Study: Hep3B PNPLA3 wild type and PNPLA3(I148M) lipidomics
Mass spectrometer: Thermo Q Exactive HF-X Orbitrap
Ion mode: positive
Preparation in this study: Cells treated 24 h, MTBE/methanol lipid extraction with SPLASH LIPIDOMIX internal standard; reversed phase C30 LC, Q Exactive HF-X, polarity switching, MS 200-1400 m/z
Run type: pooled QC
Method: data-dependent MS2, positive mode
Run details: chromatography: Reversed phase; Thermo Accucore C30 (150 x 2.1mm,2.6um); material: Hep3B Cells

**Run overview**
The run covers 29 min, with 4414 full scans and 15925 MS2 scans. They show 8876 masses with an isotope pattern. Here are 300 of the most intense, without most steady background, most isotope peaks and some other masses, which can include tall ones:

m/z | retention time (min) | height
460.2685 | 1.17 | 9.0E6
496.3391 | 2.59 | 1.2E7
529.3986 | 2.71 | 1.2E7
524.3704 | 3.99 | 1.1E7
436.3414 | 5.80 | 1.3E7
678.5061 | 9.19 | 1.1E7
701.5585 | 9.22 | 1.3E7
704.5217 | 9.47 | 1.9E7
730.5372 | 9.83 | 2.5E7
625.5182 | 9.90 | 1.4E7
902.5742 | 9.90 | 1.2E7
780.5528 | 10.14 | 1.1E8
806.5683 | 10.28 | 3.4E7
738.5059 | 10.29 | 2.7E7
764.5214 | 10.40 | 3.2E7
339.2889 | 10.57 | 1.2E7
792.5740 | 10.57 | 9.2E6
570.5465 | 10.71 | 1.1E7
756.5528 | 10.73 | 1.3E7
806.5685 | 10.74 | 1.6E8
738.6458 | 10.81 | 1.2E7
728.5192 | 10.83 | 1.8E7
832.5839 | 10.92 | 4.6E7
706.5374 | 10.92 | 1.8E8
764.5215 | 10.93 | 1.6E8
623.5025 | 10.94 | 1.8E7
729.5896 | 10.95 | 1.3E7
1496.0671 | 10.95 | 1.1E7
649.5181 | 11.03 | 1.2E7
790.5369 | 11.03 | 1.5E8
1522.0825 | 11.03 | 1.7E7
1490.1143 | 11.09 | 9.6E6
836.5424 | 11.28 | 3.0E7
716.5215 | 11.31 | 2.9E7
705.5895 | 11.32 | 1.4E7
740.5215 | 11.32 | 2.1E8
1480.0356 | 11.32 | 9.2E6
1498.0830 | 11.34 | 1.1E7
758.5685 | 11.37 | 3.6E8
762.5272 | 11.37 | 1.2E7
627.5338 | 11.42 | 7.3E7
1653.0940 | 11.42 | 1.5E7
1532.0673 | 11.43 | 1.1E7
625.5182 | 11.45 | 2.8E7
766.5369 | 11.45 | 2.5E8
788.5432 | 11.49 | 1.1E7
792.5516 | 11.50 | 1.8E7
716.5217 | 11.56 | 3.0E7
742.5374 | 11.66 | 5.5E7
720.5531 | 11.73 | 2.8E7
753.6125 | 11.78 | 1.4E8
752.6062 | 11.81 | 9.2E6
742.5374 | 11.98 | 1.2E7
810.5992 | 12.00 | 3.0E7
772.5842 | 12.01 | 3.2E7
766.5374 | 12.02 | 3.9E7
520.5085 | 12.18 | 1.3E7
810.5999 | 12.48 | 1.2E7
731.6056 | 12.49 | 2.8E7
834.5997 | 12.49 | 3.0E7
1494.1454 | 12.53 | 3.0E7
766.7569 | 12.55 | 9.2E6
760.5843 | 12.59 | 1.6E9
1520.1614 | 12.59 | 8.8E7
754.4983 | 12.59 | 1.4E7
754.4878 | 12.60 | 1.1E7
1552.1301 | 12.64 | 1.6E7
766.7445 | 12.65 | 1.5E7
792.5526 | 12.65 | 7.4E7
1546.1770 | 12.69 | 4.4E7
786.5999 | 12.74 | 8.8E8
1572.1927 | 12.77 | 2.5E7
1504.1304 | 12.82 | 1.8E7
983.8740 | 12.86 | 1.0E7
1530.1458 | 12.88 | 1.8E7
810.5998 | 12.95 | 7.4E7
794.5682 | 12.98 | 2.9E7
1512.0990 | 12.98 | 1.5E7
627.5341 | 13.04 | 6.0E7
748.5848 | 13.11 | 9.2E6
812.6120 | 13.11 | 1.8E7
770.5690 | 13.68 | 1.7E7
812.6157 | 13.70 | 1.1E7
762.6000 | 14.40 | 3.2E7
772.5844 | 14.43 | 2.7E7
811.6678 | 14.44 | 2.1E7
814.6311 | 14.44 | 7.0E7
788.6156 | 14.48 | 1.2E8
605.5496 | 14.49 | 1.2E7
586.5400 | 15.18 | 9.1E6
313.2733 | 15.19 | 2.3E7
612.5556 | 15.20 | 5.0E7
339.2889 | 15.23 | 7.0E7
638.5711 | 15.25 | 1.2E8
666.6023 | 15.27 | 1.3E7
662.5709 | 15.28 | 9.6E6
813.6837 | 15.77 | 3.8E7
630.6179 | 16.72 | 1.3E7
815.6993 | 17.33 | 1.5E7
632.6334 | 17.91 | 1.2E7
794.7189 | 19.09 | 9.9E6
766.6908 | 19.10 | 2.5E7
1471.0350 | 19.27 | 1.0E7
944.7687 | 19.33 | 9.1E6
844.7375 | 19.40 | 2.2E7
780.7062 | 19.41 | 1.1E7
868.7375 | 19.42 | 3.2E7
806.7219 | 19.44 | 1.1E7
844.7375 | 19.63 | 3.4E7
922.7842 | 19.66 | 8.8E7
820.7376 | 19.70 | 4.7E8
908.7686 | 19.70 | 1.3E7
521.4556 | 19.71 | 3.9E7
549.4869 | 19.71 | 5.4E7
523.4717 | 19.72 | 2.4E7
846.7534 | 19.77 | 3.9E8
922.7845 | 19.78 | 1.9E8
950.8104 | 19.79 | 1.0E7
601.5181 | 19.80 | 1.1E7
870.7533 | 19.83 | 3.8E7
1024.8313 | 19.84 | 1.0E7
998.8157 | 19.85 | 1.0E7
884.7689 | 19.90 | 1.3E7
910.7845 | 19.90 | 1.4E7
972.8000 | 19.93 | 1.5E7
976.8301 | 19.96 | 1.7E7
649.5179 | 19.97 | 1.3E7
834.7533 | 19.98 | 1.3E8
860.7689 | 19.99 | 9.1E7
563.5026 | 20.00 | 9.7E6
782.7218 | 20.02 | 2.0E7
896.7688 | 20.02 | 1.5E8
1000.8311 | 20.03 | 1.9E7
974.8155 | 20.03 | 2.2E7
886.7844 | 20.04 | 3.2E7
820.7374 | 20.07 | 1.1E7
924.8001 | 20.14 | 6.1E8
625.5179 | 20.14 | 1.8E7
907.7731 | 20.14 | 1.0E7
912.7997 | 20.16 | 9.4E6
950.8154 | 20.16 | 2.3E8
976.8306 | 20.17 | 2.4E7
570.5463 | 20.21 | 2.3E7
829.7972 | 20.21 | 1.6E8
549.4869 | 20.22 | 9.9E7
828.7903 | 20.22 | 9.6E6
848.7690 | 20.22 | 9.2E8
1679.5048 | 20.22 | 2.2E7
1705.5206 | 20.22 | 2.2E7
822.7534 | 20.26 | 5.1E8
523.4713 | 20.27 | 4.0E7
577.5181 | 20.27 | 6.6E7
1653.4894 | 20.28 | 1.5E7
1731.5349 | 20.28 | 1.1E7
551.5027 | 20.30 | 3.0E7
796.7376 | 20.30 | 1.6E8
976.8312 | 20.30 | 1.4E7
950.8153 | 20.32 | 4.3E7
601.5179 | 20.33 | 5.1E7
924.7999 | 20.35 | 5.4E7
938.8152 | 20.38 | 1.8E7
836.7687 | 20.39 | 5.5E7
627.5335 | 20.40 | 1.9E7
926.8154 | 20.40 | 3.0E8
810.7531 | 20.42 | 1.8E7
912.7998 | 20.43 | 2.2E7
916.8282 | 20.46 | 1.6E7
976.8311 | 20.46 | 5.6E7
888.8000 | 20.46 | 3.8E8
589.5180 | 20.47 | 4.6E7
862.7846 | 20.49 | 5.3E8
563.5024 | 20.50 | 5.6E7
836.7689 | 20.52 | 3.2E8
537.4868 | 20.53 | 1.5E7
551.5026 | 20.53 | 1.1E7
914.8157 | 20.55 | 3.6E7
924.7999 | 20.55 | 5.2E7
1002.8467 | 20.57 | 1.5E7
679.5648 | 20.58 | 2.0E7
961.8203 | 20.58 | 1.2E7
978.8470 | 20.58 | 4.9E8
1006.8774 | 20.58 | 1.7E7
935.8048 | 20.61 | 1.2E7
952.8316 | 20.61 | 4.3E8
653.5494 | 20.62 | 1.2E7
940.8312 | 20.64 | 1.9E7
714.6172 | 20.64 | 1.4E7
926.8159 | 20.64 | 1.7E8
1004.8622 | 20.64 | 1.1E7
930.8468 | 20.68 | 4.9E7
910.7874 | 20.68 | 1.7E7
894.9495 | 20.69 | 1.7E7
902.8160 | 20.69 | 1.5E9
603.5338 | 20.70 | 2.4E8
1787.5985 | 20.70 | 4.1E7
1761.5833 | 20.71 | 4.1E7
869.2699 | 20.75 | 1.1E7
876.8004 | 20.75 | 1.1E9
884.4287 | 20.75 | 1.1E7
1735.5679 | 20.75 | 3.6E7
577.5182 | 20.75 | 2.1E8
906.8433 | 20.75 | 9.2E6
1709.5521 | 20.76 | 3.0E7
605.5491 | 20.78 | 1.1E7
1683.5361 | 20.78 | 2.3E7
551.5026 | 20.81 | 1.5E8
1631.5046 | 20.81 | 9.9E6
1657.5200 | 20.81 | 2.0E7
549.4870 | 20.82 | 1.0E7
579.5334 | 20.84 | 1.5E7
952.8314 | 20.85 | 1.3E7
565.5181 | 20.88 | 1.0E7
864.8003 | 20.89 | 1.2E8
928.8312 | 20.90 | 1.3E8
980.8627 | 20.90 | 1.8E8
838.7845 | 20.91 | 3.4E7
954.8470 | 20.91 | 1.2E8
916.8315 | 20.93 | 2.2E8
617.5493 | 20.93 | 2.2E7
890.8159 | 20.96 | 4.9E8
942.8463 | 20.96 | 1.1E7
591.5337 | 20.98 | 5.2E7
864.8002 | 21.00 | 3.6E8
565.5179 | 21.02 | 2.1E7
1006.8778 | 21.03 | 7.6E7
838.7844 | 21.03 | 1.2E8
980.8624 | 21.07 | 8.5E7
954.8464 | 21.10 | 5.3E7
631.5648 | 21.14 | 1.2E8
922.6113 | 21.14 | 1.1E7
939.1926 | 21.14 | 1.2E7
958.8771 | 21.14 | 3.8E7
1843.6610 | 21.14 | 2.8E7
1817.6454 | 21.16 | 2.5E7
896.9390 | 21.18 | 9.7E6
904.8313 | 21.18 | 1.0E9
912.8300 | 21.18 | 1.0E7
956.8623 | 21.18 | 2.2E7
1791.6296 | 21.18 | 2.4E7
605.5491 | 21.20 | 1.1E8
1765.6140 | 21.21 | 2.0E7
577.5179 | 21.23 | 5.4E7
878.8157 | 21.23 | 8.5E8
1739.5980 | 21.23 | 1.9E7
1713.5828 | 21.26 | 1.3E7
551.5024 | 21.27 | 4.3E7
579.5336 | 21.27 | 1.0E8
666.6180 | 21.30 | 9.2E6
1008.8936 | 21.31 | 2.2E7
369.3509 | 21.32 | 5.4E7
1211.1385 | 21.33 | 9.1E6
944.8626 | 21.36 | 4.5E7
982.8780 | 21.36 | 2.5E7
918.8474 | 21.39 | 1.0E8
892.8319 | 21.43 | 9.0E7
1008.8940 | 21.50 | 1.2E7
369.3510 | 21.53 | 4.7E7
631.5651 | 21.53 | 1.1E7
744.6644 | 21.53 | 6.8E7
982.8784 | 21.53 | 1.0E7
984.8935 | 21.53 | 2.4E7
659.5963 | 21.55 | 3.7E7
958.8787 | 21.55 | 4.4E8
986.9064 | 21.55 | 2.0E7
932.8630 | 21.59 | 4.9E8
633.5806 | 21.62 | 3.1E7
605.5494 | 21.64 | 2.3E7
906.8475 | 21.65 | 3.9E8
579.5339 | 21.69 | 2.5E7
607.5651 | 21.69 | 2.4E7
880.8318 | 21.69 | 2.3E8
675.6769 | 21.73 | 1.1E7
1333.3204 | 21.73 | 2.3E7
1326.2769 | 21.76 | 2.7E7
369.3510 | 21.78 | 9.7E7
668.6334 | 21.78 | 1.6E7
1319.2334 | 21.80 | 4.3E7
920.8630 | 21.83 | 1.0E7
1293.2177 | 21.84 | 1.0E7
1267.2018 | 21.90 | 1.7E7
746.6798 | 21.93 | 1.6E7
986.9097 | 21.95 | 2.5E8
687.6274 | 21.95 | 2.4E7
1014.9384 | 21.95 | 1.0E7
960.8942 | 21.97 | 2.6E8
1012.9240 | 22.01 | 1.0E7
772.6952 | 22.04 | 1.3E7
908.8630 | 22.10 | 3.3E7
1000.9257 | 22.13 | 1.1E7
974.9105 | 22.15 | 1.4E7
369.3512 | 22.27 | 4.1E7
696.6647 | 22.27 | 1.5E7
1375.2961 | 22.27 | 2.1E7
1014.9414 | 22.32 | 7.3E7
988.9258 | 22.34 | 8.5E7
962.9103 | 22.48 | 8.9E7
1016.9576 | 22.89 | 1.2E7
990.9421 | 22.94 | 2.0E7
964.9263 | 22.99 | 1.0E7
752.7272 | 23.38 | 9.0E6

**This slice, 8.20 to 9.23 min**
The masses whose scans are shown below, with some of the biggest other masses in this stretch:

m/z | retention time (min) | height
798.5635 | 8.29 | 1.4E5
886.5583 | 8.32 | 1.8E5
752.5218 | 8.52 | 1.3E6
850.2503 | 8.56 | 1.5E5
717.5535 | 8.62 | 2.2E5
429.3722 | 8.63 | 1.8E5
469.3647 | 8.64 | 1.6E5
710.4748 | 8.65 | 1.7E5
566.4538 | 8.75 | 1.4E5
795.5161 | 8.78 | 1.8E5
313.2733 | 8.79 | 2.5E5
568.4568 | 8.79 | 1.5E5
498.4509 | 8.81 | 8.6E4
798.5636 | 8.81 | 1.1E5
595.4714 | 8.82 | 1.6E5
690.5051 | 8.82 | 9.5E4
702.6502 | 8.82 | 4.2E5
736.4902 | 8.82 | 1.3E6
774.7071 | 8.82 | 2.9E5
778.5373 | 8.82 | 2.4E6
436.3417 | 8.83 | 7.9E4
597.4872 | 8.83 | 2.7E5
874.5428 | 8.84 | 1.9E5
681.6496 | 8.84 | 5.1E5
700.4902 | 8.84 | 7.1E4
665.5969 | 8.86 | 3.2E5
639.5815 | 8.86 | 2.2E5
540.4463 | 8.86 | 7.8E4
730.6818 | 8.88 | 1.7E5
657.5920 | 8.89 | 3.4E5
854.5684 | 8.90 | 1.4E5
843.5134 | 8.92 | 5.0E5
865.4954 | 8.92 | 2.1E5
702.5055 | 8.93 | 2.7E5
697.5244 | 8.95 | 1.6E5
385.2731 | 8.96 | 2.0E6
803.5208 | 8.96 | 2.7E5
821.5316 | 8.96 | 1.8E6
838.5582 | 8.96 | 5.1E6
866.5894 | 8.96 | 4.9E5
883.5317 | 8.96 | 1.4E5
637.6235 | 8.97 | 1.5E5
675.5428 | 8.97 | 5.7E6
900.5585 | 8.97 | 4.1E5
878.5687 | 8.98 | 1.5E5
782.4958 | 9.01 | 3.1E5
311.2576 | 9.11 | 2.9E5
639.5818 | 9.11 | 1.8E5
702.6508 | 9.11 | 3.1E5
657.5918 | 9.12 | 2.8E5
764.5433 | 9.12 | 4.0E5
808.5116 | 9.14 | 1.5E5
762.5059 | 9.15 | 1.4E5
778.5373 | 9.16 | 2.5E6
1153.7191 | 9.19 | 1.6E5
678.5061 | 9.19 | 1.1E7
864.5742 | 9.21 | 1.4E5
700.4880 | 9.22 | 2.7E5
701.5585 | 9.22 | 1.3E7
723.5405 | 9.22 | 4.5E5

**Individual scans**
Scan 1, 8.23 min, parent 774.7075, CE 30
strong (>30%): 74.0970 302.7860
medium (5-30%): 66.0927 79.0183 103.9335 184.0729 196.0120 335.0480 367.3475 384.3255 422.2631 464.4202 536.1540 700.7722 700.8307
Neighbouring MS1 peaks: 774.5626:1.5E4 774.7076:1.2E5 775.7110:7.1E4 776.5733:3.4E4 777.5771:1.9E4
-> Not annotated.

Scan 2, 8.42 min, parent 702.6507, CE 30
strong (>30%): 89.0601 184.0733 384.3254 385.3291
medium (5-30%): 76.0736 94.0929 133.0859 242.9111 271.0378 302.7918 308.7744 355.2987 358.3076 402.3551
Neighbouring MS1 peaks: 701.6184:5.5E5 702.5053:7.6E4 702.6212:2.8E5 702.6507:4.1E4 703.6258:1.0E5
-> Unassigned. The spectrum may be mixed.

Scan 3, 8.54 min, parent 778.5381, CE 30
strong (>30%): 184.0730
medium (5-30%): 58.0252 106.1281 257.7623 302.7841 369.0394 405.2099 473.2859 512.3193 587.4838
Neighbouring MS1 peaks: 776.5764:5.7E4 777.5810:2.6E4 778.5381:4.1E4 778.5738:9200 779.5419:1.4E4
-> Fragments are those of a phosphatidylcholine. Mass fits PC 36:6, C44H76NO8P, as [M+H]+. Only the total of carbons and double bonds is known.
Assigned peaks:
- 587.4838: C41H63O2+
- 184.0730: C5H15NO4P+

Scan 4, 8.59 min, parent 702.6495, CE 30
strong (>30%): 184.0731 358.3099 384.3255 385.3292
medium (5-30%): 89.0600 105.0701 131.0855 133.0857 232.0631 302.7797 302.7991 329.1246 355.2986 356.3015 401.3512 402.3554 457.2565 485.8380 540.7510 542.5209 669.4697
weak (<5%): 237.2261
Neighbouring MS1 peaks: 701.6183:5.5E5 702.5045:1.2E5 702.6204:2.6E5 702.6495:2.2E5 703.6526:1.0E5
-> Unknown. The spectrum may be mixed.

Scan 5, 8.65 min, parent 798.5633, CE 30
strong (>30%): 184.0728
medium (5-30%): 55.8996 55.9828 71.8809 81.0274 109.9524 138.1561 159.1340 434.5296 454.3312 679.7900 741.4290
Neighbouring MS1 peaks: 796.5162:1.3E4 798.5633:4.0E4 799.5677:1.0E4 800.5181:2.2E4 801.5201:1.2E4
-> Likely formula C44H80NO9P ([M+H]+, ion C44H81NO9P+). Some main peaks are unassigned, so the spectrum may be mixed.

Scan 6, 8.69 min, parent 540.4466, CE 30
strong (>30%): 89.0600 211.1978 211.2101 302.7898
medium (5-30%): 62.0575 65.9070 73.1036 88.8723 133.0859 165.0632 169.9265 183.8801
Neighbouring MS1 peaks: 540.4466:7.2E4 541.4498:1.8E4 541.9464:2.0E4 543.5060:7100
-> Not annotated.

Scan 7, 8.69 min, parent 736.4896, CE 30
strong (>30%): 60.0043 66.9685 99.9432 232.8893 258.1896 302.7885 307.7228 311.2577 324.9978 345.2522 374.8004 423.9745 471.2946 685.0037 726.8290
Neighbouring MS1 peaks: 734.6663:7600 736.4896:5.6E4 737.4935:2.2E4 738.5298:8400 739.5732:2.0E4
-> Best ion formula, uncertain: C41H71NO8P+. This scan alone may not settle the call. Some main peaks are unassigned, so the spectrum may be mixed.

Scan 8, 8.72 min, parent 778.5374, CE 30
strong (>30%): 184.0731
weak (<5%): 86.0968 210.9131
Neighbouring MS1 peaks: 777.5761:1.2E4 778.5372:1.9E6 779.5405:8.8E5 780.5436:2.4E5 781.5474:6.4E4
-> PC 36:6, C44H76NO8P, [M+H]+; phosphatidylcholine by its class-specific fragments.
Assigned peaks:
- 184.0731: C5H15NO4P+
- 86.0968: C5H12N+

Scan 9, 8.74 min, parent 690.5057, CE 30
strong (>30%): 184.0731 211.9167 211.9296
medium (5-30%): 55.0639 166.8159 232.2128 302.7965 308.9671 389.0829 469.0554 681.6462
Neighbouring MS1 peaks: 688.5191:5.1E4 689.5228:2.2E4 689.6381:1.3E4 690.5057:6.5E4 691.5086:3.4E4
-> [M+H]+ of PC 29:1, C37H72NO8P (rule-based lipid annotation). Only the total of carbons and double bonds is known.
Assigned peaks:
- 184.0731: C5H15NO4P+

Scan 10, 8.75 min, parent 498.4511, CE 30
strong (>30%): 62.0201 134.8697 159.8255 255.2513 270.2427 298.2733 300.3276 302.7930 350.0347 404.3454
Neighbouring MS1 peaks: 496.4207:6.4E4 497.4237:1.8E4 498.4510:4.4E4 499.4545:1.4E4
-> Best ion formula, uncertain: C30H60NO4+. Some main peaks are unassigned, so the spectrum may be mixed.

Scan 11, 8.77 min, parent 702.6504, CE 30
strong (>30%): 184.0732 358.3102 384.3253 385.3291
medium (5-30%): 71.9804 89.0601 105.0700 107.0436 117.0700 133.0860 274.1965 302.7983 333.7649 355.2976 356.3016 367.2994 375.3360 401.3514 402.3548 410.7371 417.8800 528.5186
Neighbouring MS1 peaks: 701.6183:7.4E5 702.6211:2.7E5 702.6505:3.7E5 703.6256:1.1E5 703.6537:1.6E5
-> No confident match or formula. The spectrum may be mixed.

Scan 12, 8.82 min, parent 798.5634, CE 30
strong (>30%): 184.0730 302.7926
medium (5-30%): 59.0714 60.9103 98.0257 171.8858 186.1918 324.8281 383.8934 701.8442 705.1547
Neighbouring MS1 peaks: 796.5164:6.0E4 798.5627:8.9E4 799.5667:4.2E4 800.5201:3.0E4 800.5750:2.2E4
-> Likely formula C44H80NO9P ([M+H]+, ion C44H81NO9P+). Confidence 0.75.
Assigned peaks:
- 184.0730: C5H15NO4P+

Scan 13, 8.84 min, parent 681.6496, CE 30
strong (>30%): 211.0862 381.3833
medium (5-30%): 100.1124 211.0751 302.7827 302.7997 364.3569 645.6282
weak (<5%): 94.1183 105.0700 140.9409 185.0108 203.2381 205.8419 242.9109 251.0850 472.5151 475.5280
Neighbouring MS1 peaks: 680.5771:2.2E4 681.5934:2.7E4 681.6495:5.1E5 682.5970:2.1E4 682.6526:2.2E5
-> Composition C42H85N2O4+; not identified further.

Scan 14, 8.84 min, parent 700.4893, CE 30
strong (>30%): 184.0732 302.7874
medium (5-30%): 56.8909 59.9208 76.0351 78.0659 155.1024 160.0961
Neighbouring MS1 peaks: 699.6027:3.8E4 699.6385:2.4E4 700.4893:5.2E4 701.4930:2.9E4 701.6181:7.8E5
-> Lipid: PC 30:3 (C38H70NO8P, [M+H]+).
Assigned peaks:
- 184.0732: C5H15NO4P+

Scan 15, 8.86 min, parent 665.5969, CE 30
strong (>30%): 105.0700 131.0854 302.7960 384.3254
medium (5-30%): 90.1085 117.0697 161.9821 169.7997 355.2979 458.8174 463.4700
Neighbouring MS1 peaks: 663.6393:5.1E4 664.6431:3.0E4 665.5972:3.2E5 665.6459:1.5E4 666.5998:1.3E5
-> Unknown.

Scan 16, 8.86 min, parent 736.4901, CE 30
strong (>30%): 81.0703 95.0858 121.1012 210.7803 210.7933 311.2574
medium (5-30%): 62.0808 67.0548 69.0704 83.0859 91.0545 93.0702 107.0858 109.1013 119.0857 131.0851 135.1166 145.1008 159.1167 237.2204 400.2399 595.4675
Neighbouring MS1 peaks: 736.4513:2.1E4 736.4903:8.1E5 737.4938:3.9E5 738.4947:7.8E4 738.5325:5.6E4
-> Likely formula C41H67O8P ([M+NH4]+, ion C41H71NO8P+). Confidence 0.82. Likely class: Glycerophospholipids.
Assigned peaks:
- 159.1167: C12H15+
- 145.1008: C11H13+
- 135.1166: C10H15+
- 131.0851: C10H11+
- 121.1012: C9H13+
- 119.0857: C9H11+
- 109.1013: C8H13+
- 107.0858: C8H11+
- 95.0858: C7H11+
- 93.0702: C7H9+
- 91.0545: C7H7+
- 83.0859: C6H11+
- 81.0703: C6H9+
- 69.0704: C5H9+
- 67.0548: C5H7+

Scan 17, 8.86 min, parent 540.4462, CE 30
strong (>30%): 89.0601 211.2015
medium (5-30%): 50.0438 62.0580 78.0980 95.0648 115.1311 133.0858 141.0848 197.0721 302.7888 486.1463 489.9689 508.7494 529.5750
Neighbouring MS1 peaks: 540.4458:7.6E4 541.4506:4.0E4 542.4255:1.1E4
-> Unassigned.

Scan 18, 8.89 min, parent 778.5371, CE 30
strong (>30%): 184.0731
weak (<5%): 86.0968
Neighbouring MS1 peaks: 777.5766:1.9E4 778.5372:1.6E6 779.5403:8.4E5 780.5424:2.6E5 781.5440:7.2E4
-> phosphatidylcholine; PC 36:6; C44H76NO8P; [M+H]+.
Assigned peaks:
- 184.0731: C5H15NO4P+
- 86.0968: C5H12N+

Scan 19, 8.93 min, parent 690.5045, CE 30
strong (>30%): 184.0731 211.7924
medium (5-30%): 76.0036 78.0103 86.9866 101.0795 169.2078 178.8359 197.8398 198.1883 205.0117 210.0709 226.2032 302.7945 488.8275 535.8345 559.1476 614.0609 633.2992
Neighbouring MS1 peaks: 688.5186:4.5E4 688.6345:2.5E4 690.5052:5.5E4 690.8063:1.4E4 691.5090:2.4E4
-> PC 29:1, C37H72NO8P, [M+H]+; phosphatidylcholine by its class-specific fragments.
Assigned peaks:
- 205.0117: C3H10O8P+
- 184.0731: C5H15NO4P+
- 76.0036: CH2NO3+

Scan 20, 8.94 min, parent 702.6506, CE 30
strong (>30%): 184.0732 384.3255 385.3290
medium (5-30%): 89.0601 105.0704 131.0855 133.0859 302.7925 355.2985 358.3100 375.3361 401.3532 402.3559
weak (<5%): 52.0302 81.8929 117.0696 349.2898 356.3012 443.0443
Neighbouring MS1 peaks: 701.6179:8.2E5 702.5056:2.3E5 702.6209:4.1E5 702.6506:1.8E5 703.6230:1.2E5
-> Not annotated. The spectrum may be mixed.

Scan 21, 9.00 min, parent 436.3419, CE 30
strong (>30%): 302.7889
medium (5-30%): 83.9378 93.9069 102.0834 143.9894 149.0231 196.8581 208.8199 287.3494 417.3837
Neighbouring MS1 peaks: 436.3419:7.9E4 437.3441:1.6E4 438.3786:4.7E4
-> Best ion formula, uncertain: C26H46NO4+. This scan alone may not settle the call. Some main peaks are unassigned, so the spectrum may be mixed.

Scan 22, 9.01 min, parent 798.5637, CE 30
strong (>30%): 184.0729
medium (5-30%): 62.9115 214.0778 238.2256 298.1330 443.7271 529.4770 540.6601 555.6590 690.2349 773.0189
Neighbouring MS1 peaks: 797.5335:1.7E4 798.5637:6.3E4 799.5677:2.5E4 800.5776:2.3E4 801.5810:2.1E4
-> Best ion formula, uncertain: C44H81NO9P+. Confidence 0.69.
Assigned peaks:
- 529.4770: C32H66O3P+
- 298.1330: C15H23O4P+•
- 184.0729: C5H15NO4P+

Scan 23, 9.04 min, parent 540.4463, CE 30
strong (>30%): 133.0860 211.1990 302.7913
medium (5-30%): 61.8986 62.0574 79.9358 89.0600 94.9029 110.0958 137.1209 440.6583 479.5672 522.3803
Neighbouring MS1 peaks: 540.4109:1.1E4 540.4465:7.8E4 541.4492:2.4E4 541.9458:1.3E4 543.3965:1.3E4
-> No confident match or formula.

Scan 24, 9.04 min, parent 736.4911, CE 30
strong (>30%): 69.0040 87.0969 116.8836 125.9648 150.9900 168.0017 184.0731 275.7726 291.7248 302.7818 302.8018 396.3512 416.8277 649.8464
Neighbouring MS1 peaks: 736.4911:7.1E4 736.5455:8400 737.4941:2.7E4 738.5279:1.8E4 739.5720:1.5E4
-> Best ion formula, uncertain: C41H71NO8P+. This scan alone may not settle the call. Some main peaks are unassigned, so the spectrum may be mixed.

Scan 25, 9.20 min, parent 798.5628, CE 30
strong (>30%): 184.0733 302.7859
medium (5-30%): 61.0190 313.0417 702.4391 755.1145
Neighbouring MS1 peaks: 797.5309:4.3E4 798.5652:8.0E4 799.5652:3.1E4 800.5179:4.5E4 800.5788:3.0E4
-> Likely formula C44H80NO9P ([M+H]+, ion C44H81NO9P+). Confidence 0.75.
Assigned peaks:
- 184.0733: C5H15NO4P+

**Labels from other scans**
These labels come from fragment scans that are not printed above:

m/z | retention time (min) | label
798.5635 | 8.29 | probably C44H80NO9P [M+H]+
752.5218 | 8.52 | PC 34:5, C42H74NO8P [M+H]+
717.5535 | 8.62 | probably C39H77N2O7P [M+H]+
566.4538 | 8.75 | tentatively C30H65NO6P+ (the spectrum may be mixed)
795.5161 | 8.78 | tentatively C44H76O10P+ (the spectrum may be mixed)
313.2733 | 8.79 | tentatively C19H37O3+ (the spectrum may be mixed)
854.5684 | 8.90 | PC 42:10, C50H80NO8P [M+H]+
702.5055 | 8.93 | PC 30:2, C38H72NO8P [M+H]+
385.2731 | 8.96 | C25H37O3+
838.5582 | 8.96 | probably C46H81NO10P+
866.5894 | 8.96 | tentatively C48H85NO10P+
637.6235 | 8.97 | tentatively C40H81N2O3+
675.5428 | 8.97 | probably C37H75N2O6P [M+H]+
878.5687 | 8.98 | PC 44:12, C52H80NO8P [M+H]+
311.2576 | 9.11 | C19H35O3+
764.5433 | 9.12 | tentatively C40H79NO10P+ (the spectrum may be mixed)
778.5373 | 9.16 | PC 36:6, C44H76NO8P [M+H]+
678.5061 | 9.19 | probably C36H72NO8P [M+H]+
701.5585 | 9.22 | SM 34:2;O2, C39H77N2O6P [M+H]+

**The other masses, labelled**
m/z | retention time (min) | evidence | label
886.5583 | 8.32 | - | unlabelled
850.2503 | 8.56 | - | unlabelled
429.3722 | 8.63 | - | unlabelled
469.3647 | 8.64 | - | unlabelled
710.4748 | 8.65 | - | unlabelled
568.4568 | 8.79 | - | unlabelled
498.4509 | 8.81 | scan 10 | tentatively C30H60NO4+ (the spectrum may be mixed)
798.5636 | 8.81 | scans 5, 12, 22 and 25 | probably C44H80NO9P [M+H]+ (the spectrum may be mixed)
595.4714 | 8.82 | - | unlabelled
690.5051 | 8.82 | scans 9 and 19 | PC 29:1, C37H72NO8P [M+H]+
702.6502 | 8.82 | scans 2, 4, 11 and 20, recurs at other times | unlabelled (perhaps background, or a peak's tail)
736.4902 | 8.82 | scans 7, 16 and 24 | probably C41H67O8P [M+NH4]+
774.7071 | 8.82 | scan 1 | unlabelled
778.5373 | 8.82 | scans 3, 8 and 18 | PC 36:6, C44H76NO8P [M+H]+
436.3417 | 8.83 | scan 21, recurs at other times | tentatively C26H46NO4+ (the spectrum may be mixed) (perhaps background, or a peak's tail)
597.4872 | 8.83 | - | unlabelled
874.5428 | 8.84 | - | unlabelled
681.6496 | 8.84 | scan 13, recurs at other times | probably C42H85N2O4+ (perhaps background, or a peak's tail)
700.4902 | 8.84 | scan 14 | PC 30:3, C38H70NO8P [M+H]+
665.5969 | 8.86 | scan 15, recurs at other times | unlabelled (perhaps background, or a peak's tail)
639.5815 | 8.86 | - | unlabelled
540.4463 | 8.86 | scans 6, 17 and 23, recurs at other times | unlabelled (perhaps background, or a peak's tail)
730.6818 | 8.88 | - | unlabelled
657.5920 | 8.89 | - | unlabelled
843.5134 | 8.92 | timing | probably [M+Na]+ of the molecule that gives 838.5582 (C46H77O10P)
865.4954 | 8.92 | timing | probably [M+2Na-H]+ of the molecule that gives 838.5582 (C46H77O10P)
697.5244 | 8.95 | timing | probably [M+Na]+ of the molecule that gives 675.5428 (C37H75N2O6P)
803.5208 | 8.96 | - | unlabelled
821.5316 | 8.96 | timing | probably [M+H]+ of the molecule that gives 838.5582 (C46H77O10P)
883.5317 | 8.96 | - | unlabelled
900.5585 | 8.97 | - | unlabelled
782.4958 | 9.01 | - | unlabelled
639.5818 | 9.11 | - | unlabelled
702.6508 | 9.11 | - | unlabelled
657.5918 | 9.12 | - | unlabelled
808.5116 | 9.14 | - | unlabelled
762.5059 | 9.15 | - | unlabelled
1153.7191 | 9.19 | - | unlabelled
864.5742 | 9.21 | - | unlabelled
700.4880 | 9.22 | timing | probably [M+Na]+ of the molecule that gives 678.5061 (C36H72NO8P)
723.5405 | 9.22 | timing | probably [M+Na]+ of the molecule that gives 701.5585 (SM 34:2;O2)

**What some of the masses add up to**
- At 8.96 min, 4 masses probably come from one molecule, C46H77O10P: 838.5582 [M+NH4]+, 821.5316 [M+H]+, 843.5134 [M+Na]+ and 865.4954 [M+2Na-H]+.
- At 8.97 min, 2 masses probably come from one molecule, C37H75N2O6P: 675.5428 [M+H]+ and 697.5244 [M+Na]+.
- At 9.19 min, 2 masses probably come from one molecule, C36H72NO8P: 678.5061 [M+H]+ and 700.4880 [M+Na]+.
- At 9.22 min, 2 masses probably come from one molecule, SM 34:2;O2 (C39H77N2O6P): 701.5585 [M+H]+ and 723.5405 [M+Na]+.